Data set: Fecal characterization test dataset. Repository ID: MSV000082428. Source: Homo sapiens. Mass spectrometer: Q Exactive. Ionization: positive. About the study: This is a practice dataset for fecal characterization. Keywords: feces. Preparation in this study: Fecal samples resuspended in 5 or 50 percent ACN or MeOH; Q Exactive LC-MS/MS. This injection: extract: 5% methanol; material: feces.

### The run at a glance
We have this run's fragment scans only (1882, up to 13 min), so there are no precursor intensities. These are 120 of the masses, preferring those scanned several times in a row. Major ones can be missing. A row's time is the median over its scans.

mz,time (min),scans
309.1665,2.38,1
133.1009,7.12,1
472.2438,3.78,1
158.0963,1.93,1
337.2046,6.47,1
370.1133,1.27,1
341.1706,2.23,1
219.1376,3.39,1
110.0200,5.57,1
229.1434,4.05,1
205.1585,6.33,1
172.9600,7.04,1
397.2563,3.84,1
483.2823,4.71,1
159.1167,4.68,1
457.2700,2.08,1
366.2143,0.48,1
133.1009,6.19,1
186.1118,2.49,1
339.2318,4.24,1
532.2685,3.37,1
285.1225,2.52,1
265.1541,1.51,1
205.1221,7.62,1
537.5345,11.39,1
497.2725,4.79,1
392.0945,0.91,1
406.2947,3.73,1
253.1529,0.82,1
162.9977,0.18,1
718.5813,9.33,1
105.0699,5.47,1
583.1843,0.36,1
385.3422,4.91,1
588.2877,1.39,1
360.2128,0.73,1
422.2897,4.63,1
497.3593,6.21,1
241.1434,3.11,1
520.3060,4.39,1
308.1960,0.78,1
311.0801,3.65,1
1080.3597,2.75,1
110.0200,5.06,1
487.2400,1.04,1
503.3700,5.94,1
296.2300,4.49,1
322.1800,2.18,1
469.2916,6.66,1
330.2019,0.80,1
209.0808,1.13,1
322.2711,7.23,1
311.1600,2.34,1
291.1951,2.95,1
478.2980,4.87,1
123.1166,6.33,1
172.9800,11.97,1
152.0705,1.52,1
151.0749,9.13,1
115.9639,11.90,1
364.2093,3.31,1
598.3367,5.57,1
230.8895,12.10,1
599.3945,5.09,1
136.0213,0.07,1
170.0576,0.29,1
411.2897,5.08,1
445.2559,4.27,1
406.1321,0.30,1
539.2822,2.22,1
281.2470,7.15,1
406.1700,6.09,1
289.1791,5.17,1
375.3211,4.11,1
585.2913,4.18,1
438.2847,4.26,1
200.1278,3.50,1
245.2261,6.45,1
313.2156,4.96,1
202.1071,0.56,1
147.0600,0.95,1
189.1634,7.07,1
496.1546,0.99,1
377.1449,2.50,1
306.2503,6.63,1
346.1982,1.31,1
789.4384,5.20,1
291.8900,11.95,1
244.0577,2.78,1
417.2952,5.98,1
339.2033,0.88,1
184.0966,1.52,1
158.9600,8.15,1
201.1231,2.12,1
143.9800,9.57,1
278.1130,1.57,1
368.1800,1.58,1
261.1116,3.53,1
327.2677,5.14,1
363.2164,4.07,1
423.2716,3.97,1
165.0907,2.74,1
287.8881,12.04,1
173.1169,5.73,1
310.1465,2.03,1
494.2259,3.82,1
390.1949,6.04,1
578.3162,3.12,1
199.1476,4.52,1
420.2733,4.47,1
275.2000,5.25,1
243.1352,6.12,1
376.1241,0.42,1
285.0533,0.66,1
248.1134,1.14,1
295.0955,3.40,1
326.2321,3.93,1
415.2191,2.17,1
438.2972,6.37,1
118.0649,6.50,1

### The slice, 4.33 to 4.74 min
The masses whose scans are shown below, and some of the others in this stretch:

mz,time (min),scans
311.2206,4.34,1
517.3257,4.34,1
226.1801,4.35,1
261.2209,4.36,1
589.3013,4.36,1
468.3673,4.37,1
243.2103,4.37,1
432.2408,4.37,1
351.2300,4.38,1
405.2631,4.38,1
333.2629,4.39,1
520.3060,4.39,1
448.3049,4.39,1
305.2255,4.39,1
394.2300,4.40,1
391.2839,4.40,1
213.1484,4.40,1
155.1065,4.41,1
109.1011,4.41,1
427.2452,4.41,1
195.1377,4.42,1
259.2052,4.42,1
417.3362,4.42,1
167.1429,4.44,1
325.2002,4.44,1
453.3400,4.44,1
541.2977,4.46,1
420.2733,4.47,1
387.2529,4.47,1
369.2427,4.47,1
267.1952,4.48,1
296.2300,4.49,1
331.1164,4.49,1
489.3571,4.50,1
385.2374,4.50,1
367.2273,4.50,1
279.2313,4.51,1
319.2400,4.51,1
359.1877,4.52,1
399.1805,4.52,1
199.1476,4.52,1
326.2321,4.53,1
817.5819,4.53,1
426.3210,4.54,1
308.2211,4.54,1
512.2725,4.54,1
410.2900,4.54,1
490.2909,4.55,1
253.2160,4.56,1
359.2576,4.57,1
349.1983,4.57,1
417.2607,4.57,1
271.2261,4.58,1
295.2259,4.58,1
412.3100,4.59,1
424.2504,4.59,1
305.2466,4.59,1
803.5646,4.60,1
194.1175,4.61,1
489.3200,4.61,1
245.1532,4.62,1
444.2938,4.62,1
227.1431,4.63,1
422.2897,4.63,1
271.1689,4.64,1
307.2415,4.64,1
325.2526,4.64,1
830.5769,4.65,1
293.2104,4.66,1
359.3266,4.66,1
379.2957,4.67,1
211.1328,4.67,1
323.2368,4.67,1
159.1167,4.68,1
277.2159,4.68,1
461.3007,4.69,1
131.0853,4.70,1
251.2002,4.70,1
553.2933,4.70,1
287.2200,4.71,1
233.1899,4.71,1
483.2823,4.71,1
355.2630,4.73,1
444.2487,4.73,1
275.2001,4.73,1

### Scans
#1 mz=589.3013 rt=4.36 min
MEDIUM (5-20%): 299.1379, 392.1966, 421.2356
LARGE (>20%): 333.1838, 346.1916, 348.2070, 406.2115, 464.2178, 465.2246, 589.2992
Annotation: C33H41N4O6+; most likely C33H40N4O6 as [M+H]+. No structure assigned. Class: Tetrapyrroles and derivatives.
Peaks:
- 589.2992 C33H41N4O6+ precursor
- 465.2246 C26H31N3O5+•
- 464.2178 C26H30N3O5+
- 406.2115 C24H28N3O3+
- 392.1966 C23H26N3O3+
- 348.2070 C22H26N3O+
- 346.1916 C22H24N3O+
- 299.1379 C17H19N2O3+
Possible structures for C33H40N4O6 [M+H]+ (probability):
- CC=C1C(=CC2=NC(=Cc3[nH]c(CC4NC(=O)C(CC)=C4C)c(C)c3CCC(=O)O)C(CCC(=O)O)=C2C)NC(=O)C1C (in silico): 0.10
- something else: 0.90

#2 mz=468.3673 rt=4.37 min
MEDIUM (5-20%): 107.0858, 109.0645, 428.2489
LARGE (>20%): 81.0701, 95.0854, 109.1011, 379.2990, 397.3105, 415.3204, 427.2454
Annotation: C27H50NO5+; most likely C27H46O5 as [M+NH4]+. No structure assigned. Class: Steroids and steroid derivatives.
Peaks:
- 415.3204 C27H43O3+ (loss of 2 H2O + NH3)
- 397.3105 C27H41O2+
- 379.2990 C27H39O+
- 109.1011 C8H13+
- 109.0645 C7H9O+
- 107.0858 C8H11+
- 95.0854 C7H11+
- 81.0701 C6H9+

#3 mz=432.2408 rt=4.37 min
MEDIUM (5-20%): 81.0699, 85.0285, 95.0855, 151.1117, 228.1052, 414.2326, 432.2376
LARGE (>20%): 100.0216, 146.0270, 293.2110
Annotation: C21H38NO6S+; most likely C21H37NO6S as [M+H]+. No structure assigned. A better scan would help confirm this.
Peaks:
- 432.2376 C21H38NO6S+ precursor
- 293.2110 C18H29O3+
- 228.1052 C11H18NO2S+
- 151.1117 C10H15O+
- 146.0270 C5H8NO2S+
- 100.0216 C4H6NS+
- 95.0855 C7H11+
- 85.0285 C4H5O2+
- 81.0699 C6H9+

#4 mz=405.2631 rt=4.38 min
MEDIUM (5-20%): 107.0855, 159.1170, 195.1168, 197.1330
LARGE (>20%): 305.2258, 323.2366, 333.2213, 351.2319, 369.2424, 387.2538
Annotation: [M+H]+ of 3a-7,12-diketo-cholanic-acid (C24H36O5); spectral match. CC(CCC(=O)O)C1CCC2C3C(=O)CC4CC(O)CCC4(C)C3CC(=O)C12C Stereochemistry is not determined. Belongs to Lipids and lipid-like molecules / Steroids and steroid derivatives.
Peaks:
- 387.2538 C24H35O4+ (loss of H2O)
- 369.2424 C24H33O3+ (loss of 2 H2O)
- 351.2319 C24H31O2+ (loss of 3 H2O)
- 333.2213 C24H29O+
- 323.2366 C23H31O+
- 305.2258 C23H29+
- 197.1330 C15H17+
- 195.1168 C15H15+
- 159.1170 C12H15+
- 107.0855 C8H11+

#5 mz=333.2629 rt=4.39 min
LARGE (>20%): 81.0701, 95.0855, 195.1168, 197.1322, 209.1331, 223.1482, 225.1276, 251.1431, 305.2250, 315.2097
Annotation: Best ion formula, uncertain: C18H37O5+. Another ion of the same compound would help confirm this.

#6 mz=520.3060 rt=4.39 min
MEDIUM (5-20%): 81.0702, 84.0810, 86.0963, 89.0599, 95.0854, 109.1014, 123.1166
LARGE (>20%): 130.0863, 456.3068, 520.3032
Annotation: Fragments with one fitting formula: 130.0863 C6H12NO2+, 123.1166 C9H15+, 109.1014 C8H13+, 95.0854 C7H11+, 89.0599 C4H9O2+, 86.0963 C5H12N+, 84.0810 C5H10N+, 81.0702 C6H9+. Commonly read as 89.0599 (polyethylene glycol unit), 86.0963 (leucine or isoleucine immonium), 84.0810 (lysine or pipecolate immonium), though other structures fit. Formula: undetermined. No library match.

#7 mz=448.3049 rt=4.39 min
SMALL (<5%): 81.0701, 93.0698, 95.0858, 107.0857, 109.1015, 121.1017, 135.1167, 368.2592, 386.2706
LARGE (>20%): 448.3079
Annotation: The ion is C26H42NO5+.
Peaks:
- 448.3079 C26H42NO5+ precursor
- 368.2592 C24H34NO2+
- 135.1167 C10H15+
- 121.1017 C9H13+
- 109.1015 C8H13+
- 107.0857 C8H11+
- 95.0858 C7H11+
- 93.0698 C7H9+
- 81.0701 C6H9+

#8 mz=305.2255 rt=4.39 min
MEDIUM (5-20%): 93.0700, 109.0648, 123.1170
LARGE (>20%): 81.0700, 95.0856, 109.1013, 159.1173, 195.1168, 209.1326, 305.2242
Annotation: Ranked ion formulas (unconfirmed): C23H29+, score 0.73. Assuming C23H29+: fragments: 209.1326 C16H17+, 195.1168 C15H15+, 159.1173 C12H15+, 123.1170 C9H15+, 109.1013 C8H13+, 95.0856 C7H11+, 93.0700 C7H9+, 81.0700 C6H9+. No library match.

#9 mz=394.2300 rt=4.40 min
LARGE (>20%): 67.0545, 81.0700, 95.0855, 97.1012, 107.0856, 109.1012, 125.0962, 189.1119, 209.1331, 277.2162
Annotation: Fragments with one fitting formula: 125.0962 C8H13O+, 109.1012 C8H13+, 107.0856 C8H11+, 97.1012 C7H13+, 95.0855 C7H11+, 81.0700 C6H9+, 67.0545 C5H7+. Formula: undetermined. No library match.

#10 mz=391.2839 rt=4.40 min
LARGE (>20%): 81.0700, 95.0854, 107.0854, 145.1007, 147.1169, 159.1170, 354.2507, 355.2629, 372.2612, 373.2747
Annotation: C24H39O4+; most likely C24H38O4 as [M+H]+. No structure assigned. Class: Steroids and steroid derivatives.
Peaks:
- 373.2747 C24H37O3+ (loss of H2O)
- 355.2629 C24H35O2+ (loss of 2 H2O)
- 159.1170 C12H15+
- 147.1169 C11H15+
- 145.1007 C11H13+
- 107.0854 C8H11+
- 95.0854 C7H11+
- 81.0700 C6H9+
Possible structures for C24H38O4 [M+H]+ (probability):
- CC(CCC(=O)O)C1CCC2C3CC(=O)C4CC(O)CCC4(C)C3CCC12C: 0.09
- 3beta,7beta-Dihydroxychol-5-en-24-oic Acid, CC(CCC(=O)O)C1CCC2C3C(O)C=C4CC(O)CCC4(C)C3CCC12C: 0.05
- something else: 0.86

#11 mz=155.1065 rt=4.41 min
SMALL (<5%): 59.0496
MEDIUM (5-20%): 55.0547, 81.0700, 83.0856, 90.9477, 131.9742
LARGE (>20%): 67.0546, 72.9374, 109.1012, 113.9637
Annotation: The ion is C9H15O2+.
Peaks:
- 109.1012 C8H13+ (loss of CH2O2)
- 83.0856 C6H11+ (loss of C3H4O2)
- 81.0700 C6H9+ (loss of C3H6O2)
- 67.0546 C5H7+ (loss of C4H8O2)
- 59.0496 C3H7O+ (loss of C6H8O)
- 55.0547 C4H7+

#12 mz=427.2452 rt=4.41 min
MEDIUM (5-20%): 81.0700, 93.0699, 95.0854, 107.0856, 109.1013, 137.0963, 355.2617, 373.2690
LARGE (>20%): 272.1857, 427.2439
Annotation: Elutes with scan 4, and together they fit one molecule, C24H36O5, as [M+H]+ there and [M+Na]+ here. So this ion is probably C24H36NaO5+.
Peaks:
- 427.2439 C24H36NaO5+ precursor
- 355.2617 C22H36NaO2+ (loss of C2O3)
- 137.0963 C9H13O+
- 109.1013 C8H13+
- 107.0856 C8H11+
- 95.0854 C7H11+
- 93.0699 C7H9+
- 81.0700 C6H9+

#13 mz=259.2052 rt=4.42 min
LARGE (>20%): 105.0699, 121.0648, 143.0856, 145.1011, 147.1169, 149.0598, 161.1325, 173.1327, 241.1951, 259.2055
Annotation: The ion is C18H27O+.
Peaks:
- 259.2055 C18H27O+ precursor
- 241.1951 C18H25+ (loss of H2O)
- 173.1327 C13H17+ (loss of C5H10O)
- 161.1325 C12H17+ (loss of C6H10O)
- 147.1169 C11H15+
- 145.1011 C11H13+
- 143.0856 C11H11+
- 121.0648 C8H9O+
- 105.0699 C8H9+

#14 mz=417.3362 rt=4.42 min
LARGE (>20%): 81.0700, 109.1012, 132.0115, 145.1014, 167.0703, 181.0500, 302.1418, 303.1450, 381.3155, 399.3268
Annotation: The ion is C27H45O3+. Class: Steroids and steroid derivatives.
Peaks:
- 399.3268 C27H43O2+ (loss of H2O)
- 381.3155 C27H41O+ (loss of 2 H2O)
- 167.0703 C9H11O3+
- 145.1014 C11H13+
- 109.1012 C8H13+
- 81.0700 C6H9+

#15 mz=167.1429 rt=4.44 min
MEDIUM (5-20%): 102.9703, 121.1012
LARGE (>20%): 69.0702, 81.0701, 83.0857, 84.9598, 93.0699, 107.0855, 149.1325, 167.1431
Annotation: The ion is C11H19O+.
Peaks:
- 167.1431 C11H19O+ precursor
- 149.1325 C11H17+ (loss of H2O)
- 121.1012 C9H13+ (loss of C2H6O)
- 107.0855 C8H11+ (loss of C3H8O)
- 93.0699 C7H9+ (loss of C4H10O)
- 83.0857 C6H11+ (loss of C5H8O)
- 81.0701 C6H9+ (loss of C5H10O)
- 69.0702 C5H9+ (loss of C6H10O)

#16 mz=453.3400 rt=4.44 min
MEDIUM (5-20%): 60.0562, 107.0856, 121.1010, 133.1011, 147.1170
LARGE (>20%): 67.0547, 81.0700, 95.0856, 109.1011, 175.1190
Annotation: Fragments with one fitting formula: 147.1170 C11H15+, 133.1011 C10H13+, 121.1010 C9H13+, 109.1011 C8H13+, 107.0856 C8H11+, 95.0856 C7H11+, 81.0700 C6H9+, 67.0547 C5H7+. Formula: undetermined. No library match.

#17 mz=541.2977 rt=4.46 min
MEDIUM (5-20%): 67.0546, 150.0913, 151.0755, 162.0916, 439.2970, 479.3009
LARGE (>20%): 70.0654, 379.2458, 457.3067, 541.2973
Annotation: Mass differences fit C6H10O5 to 379.2458. Fragments with one fitting formula: 151.0755 C9H11O2+, 150.0913 C9H12NO+, 70.0654 C4H8N+, 67.0546 C5H7+. Commonly read as 70.0654 (proline immonium), though other structures fit. Formula: undetermined. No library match.

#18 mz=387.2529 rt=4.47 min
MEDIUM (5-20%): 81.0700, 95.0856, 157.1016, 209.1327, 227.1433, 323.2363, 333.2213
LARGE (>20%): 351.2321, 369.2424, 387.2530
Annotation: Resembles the [M+H-2H2O]+ spectrum of 3alpha,6beta,7beta,12alpha-Tetrahydroxy-5beta-cholan-24-oic Acid (CC(CCC(=O)O)C1CCC2C3C(O)C(O)C4CC(O)CCC4(C)C3CC(O)C12C, m/z 389.2686); the precursor differs by -H2. Ion formula C24H35O4+. Treat the relationship as a lead only.
Peaks:
- 387.2530 C24H35O4+ precursor
- 369.2424 C24H33O3+ (loss of H2O)
- 351.2321 C24H31O2+ (loss of 2 H2O)
- 333.2213 C24H29O+ (loss of 3 H2O)
- 323.2363 C23H31O+ (loss of CH2O2 + H2O)
- 227.1433 C16H19O+
- 209.1327 C16H17+
- 157.1016 C12H13+
- 95.0856 C7H11+

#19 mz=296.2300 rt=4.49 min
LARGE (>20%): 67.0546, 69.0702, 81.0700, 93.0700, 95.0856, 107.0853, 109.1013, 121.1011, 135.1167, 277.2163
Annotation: The ion is C18H31O3+. The selected precursor is its M+1 isotope peak.

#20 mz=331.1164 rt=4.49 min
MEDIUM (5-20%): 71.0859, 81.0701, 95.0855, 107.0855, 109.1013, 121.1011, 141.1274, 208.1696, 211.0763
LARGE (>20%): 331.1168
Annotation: Fragments with one fitting formula: 141.1274 C9H17O+, 121.1011 C9H13+, 109.1013 C8H13+, 107.0855 C8H11+, 95.0855 C7H11+, 81.0701 C6H9+, 71.0859 C5H11+. Formula: undetermined. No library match.

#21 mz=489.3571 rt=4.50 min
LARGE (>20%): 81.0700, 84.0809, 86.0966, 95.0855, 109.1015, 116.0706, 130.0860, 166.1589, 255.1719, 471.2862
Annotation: Fragments with one fitting formula: 166.1589 C11H20N+, 130.0860 C6H12NO2+, 116.0706 C5H10NO2+, 109.1015 C8H13+, 95.0855 C7H11+, 86.0966 C5H12N+, 84.0809 C5H10N+, 81.0700 C6H9+. Commonly read as 86.0966 (leucine or isoleucine immonium), 84.0809 (lysine or pipecolate immonium), though other structures fit. Formula: undetermined. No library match.

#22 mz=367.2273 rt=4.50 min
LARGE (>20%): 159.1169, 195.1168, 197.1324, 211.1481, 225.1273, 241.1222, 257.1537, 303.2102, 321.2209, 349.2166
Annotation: The ion is C24H31O3+. Class: Steroids and steroid derivatives.
Peaks:
- 349.2166 C24H29O2+ (loss of H2O)
- 321.2209 C23H29O+ (loss of CH2O2)
- 303.2102 C23H27+ (loss of CH2O2 + H2O)
- 257.1537 C17H21O2+
- 241.1222 C16H17O2+
- 225.1273 C16H17O+
- 211.1481 C16H19+
- 197.1324 C15H17+
- 195.1168 C15H15+
- 159.1169 C12H15+

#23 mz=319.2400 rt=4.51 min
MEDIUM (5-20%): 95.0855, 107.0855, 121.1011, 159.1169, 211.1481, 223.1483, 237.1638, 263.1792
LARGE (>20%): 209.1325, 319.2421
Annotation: Best ion formula, uncertain: C24H31+.
Peaks:
- 319.2421 C24H31+ precursor
- 263.1792 C20H23+ (loss of C4H8)
- 237.1638 C18H21+ (loss of C6H10)
- 223.1483 C17H19+ (loss of C7H12)
- 211.1481 C16H19+
- 209.1325 C16H17+
- 159.1169 C12H15+
- 121.1011 C9H13+
- 107.0855 C8H11+
- 95.0855 C7H11+

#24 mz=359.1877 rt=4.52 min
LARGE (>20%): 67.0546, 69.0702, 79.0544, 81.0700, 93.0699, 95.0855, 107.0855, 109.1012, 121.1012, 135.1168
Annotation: Fragments with one fitting formula: 135.1168 C10H15+, 121.1012 C9H13+, 109.1012 C8H13+, 107.0855 C8H11+, 95.0855 C7H11+, 93.0699 C7H9+, 81.0700 C6H9+, 79.0544 C6H7+, 69.0702 C5H9+, 67.0546 C5H7+. Ranked ion formulas (unconfirmed): C18H31O5S+, score 0.23; C21H28ClN2O+, score 0.15. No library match.

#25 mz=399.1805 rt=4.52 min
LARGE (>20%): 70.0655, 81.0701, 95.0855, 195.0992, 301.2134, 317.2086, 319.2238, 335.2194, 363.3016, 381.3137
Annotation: Mass differences fit SO3 to 319.2238. Fragments with one fitting formula: 95.0855 C7H11+, 81.0701 C6H9+, 70.0655 C4H8N+. Commonly read as 70.0655 (proline immonium), though other structures fit. Formula: undetermined. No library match.

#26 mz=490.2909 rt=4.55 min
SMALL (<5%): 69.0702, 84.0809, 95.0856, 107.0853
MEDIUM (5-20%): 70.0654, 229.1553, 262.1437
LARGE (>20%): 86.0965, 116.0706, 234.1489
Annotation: Best ion formula, uncertain: C26H40N3O6+. Class: Carboxylic acids and derivatives.
Peaks:
- 262.1437 C15H20NO3+
- 234.1489 C14H20NO2+
- 229.1553 C11H21N2O3+
- 116.0706 C5H10NO2+
- 86.0965 C5H12N+
- 70.0654 C4H8N+

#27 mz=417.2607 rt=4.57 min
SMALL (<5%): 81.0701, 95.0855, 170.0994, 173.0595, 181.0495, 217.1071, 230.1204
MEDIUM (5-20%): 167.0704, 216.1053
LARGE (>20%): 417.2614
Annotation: Best ion formula, uncertain: C23H38NaO5+.
Peaks:
- 417.2614 C23H38NaO5+ precursor
- 181.0495 C9H9O4+
- 173.0595 C11H9O2+
- 167.0704 C9H11O3+
- 95.0855 C7H11+
- 81.0701 C6H9+

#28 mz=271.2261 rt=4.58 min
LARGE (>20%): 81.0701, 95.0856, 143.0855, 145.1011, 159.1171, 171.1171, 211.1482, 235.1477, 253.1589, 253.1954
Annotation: The ion is C16H31O3+. A better scan would help confirm this.

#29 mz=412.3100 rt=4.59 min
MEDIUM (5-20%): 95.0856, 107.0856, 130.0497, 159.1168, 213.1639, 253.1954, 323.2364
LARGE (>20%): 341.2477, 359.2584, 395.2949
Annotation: Fragments with one fitting formula: 159.1168 C12H15+, 130.0497 C5H8NO3+, 107.0856 C8H11+, 95.0856 C7H11+. Formula: undetermined. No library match.

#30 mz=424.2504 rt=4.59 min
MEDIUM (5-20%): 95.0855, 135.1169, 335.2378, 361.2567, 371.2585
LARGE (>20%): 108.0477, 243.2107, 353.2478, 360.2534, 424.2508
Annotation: C23H38NO4S+; most likely C23H37NO4S as [M+H]+. No structure assigned.
Peaks:
- 424.2508 C23H38NO4S+ precursor
- 360.2534 C22H34NO3+ (loss of CH4OS)
- 243.2107 C18H27+
- 135.1169 C10H15+
- 108.0477 C3H10NOS+
- 95.0855 C7H11+

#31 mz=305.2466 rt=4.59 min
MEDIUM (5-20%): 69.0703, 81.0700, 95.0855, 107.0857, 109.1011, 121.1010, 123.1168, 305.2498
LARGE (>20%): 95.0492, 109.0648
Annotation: Best ion formula, uncertain: C20H33O2+.
Peaks:
- 305.2498 C20H33O2+ precursor
- 123.1168 C9H15+
- 121.1010 C9H13+
- 109.1011 C8H13+
- 109.0648 C7H9O+
- 107.0857 C8H11+
- 95.0855 C7H11+
- 95.0492 C6H7O+
- 81.0700 C6H9+
- 69.0703 C5H9+

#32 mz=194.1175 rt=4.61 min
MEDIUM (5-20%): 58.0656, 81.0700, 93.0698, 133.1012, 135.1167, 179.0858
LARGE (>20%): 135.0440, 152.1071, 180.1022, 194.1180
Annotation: Best ion formula, uncertain: C11H16NO2+.
Peaks:
- 194.1180 C11H16NO2+ precursor
- 180.1022 C10H14NO2+ (loss of CH2)
- 152.1071 C9H14NO+ (loss of C2H2O)
- 135.1167 C10H15+ (loss of CHNO2)
- 135.0440 C8H7O2+ (loss of C3H9N)
- 133.1012 C10H13+ (loss of CH3NO2)
- 93.0698 C7H9+
- 81.0700 C6H9+
- 58.0656 C3H8N+

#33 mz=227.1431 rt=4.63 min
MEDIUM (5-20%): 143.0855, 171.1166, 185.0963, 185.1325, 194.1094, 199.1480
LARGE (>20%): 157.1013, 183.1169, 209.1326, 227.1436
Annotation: The ion is C16H19O+.
Peaks:
- 227.1436 C16H19O+ precursor
- 209.1326 C16H17+ (loss of H2O)
- 199.1480 C15H19+ (loss of CO)
- 194.1094 C15H14+•
- 185.1325 C14H17+ (loss of C2H2O)
- 185.0963 C13H13O+ (loss of C3H6)
- 183.1169 C14H15+ (loss of C2H4O)
- 171.1166 C13H15+ (loss of C3H4O)
- 157.1013 C12H13+ (loss of C4H6O)
- 143.0855 C11H11+ (loss of C5H8O)

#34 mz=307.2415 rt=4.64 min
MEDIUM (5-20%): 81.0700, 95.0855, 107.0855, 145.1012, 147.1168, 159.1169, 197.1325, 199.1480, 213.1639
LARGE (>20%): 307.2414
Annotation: Best ion formula, uncertain: C23H31+.
Peaks:
- 307.2414 C23H31+ precursor
- 213.1639 C16H21+ (loss of C7H10)
- 199.1480 C15H19+
- 197.1325 C15H17+
- 159.1169 C12H15+
- 147.1168 C11H15+
- 145.1012 C11H13+
- 107.0855 C8H11+
- 95.0855 C7H11+
- 81.0700 C6H9+

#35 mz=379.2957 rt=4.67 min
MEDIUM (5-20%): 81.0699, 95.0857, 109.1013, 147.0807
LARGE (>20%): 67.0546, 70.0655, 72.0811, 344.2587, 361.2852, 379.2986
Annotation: Best ion formula, uncertain: C22H39N2O3+.
Peaks:
- 379.2986 C22H39N2O3+ precursor
- 361.2852 C22H37N2O2+ (loss of H2O)
- 344.2587 C22H34NO2+ (loss of H2O + NH3)
- 147.0807 C10H11O+
- 109.1013 C8H13+
- 95.0857 C7H11+
- 81.0699 C6H9+
- 72.0811 C4H10N+
- 70.0655 C4H8N+
- 67.0546 C5H7+

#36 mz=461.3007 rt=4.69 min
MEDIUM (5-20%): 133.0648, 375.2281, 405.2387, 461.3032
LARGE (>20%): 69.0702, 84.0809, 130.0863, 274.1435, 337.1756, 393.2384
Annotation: C26H41N2O5+; most likely C26H40N2O5 as [M+H]+. No structure assigned.
Peaks:
- 461.3032 C26H41N2O5+ precursor
- 405.2387 C22H33N2O5+ (loss of C4H8)
- 393.2384 C21H33N2O5+ (loss of C5H8)
- 375.2281 C21H31N2O4+ (loss of C5H10O)
- 337.1756 C17H25N2O5+
- 274.1435 C16H20NO3+
- 133.0648 C9H9O+
- 130.0863 C6H12NO2+
- 84.0809 C5H10N+
- 69.0702 C5H9+

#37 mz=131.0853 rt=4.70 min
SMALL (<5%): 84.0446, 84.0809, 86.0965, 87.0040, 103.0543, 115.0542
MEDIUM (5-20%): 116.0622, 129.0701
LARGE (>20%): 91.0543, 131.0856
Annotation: The ion is C10H11+.
Peaks:
- 131.0856 C10H11+ precursor
- 116.0622 C9H8+•
- 115.0542 C9H7+ (loss of CH4)
- 103.0543 C8H7+ (loss of C2H4)
- 91.0543 C7H7+ (loss of C3H4)

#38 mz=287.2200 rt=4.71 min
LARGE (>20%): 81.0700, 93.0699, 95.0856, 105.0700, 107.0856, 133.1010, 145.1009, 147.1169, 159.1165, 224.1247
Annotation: Fragments with one fitting formula: 95.0856 C7H11+, 81.0700 C6H9+. Formula: undetermined. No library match.

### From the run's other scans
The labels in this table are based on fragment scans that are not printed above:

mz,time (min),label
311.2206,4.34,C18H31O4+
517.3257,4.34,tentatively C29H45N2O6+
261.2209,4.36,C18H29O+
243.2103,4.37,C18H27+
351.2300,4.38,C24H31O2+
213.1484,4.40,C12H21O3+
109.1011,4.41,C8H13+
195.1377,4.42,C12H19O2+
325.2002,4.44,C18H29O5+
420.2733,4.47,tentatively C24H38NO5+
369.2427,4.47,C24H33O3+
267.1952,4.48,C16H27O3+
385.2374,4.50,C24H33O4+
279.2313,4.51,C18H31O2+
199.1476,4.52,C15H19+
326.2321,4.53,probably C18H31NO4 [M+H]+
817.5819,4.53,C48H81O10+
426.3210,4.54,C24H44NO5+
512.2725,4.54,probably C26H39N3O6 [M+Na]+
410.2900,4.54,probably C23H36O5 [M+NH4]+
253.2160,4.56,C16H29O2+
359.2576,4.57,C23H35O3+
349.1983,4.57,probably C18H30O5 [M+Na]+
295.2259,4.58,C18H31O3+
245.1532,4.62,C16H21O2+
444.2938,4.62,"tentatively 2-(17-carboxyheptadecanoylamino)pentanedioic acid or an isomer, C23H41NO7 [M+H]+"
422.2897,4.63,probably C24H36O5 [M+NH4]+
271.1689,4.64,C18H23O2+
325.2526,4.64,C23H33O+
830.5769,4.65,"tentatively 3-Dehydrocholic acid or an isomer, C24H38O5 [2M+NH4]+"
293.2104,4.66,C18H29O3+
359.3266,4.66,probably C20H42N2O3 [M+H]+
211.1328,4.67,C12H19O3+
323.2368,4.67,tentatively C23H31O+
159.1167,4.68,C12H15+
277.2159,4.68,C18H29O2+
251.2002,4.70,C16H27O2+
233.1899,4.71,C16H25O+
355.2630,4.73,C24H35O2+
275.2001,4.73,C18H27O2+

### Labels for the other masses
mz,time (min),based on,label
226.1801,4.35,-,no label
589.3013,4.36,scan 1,probably C33H40N4O6 [M+H]+
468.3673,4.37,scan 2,probably C27H46O5 [M+NH4]+
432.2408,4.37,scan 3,probably C21H37NO6S [M+H]+
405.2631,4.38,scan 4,"putatively 3a-7,12-diketo-cholanic-acid, C24H36O5 [M+H]+"
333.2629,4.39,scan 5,tentatively C18H37O5+
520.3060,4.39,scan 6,no label
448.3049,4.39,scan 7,C26H42NO5+
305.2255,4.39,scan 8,no label
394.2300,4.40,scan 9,no label
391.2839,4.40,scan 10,probably C24H38O4 [M+H]+
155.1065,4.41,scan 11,C9H15O2+
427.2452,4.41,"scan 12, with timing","probably [M+Na]+ of the molecule that gives 405.2631 (putatively 3a-7,12-diketo-cholanic-acid)"
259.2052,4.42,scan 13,C18H27O+
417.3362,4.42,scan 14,C27H45O3+
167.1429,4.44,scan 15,C11H19O+
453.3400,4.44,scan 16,no label
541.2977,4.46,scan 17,no label
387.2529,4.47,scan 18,C24H35O4+
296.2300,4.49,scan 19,perhaps an isotope peak of C18H31O3+
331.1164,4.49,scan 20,no label
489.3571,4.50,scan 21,no label
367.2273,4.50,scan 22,C24H31O3+
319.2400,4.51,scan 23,tentatively C24H31+
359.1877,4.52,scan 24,no label
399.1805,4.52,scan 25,no label
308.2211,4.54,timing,probably [M+H-H2O]+ of the molecule that gives 326.2321 (C18H31NO4)
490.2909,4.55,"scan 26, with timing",probably [M+H]+ of the molecule that gives 512.2725 (C26H39N3O6)
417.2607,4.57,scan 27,tentatively C23H38NaO5+
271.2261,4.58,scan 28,probably C16H31O3+
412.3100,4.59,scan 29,no label
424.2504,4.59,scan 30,probably C23H37NO4S [M+H]+
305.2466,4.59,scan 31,tentatively C20H33O2+
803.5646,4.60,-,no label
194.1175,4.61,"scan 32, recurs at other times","tentatively C11H16NO2+ (perhaps background, or a peak's tail)"
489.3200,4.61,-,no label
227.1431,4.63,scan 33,C16H19O+
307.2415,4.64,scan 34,tentatively C23H31+
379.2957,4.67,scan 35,tentatively C22H39N2O3+
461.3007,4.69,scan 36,probably C26H40N2O5 [M+H]+
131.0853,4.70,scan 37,C10H11+
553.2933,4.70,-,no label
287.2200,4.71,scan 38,no label
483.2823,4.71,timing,probably [M+Na]+ of the molecule that gives 461.3007 (C26H40N2O5)
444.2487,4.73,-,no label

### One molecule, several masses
- At 4.38 min, 2 masses probably come from one molecule, putatively 3a-7,12-diketo-cholanic-acid (C24H36O5): 405.2631 [M+H]+ and 427.2452 [M+Na]+.
- At 4.53 min, 2 masses probably come from one molecule, C18H31NO4: 326.2321 [M+H]+ and 308.2211 [M+H-H2O]+.
- At 4.54 min, 2 masses probably come from one molecule, C26H39N3O6: 512.2725 [M+Na]+ and 490.2909 [M+H]+.
- At 4.69 min, 2 masses probably come from one molecule, C26H40N2O5: 461.3007 [M+H]+ and 483.2823 [M+Na]+.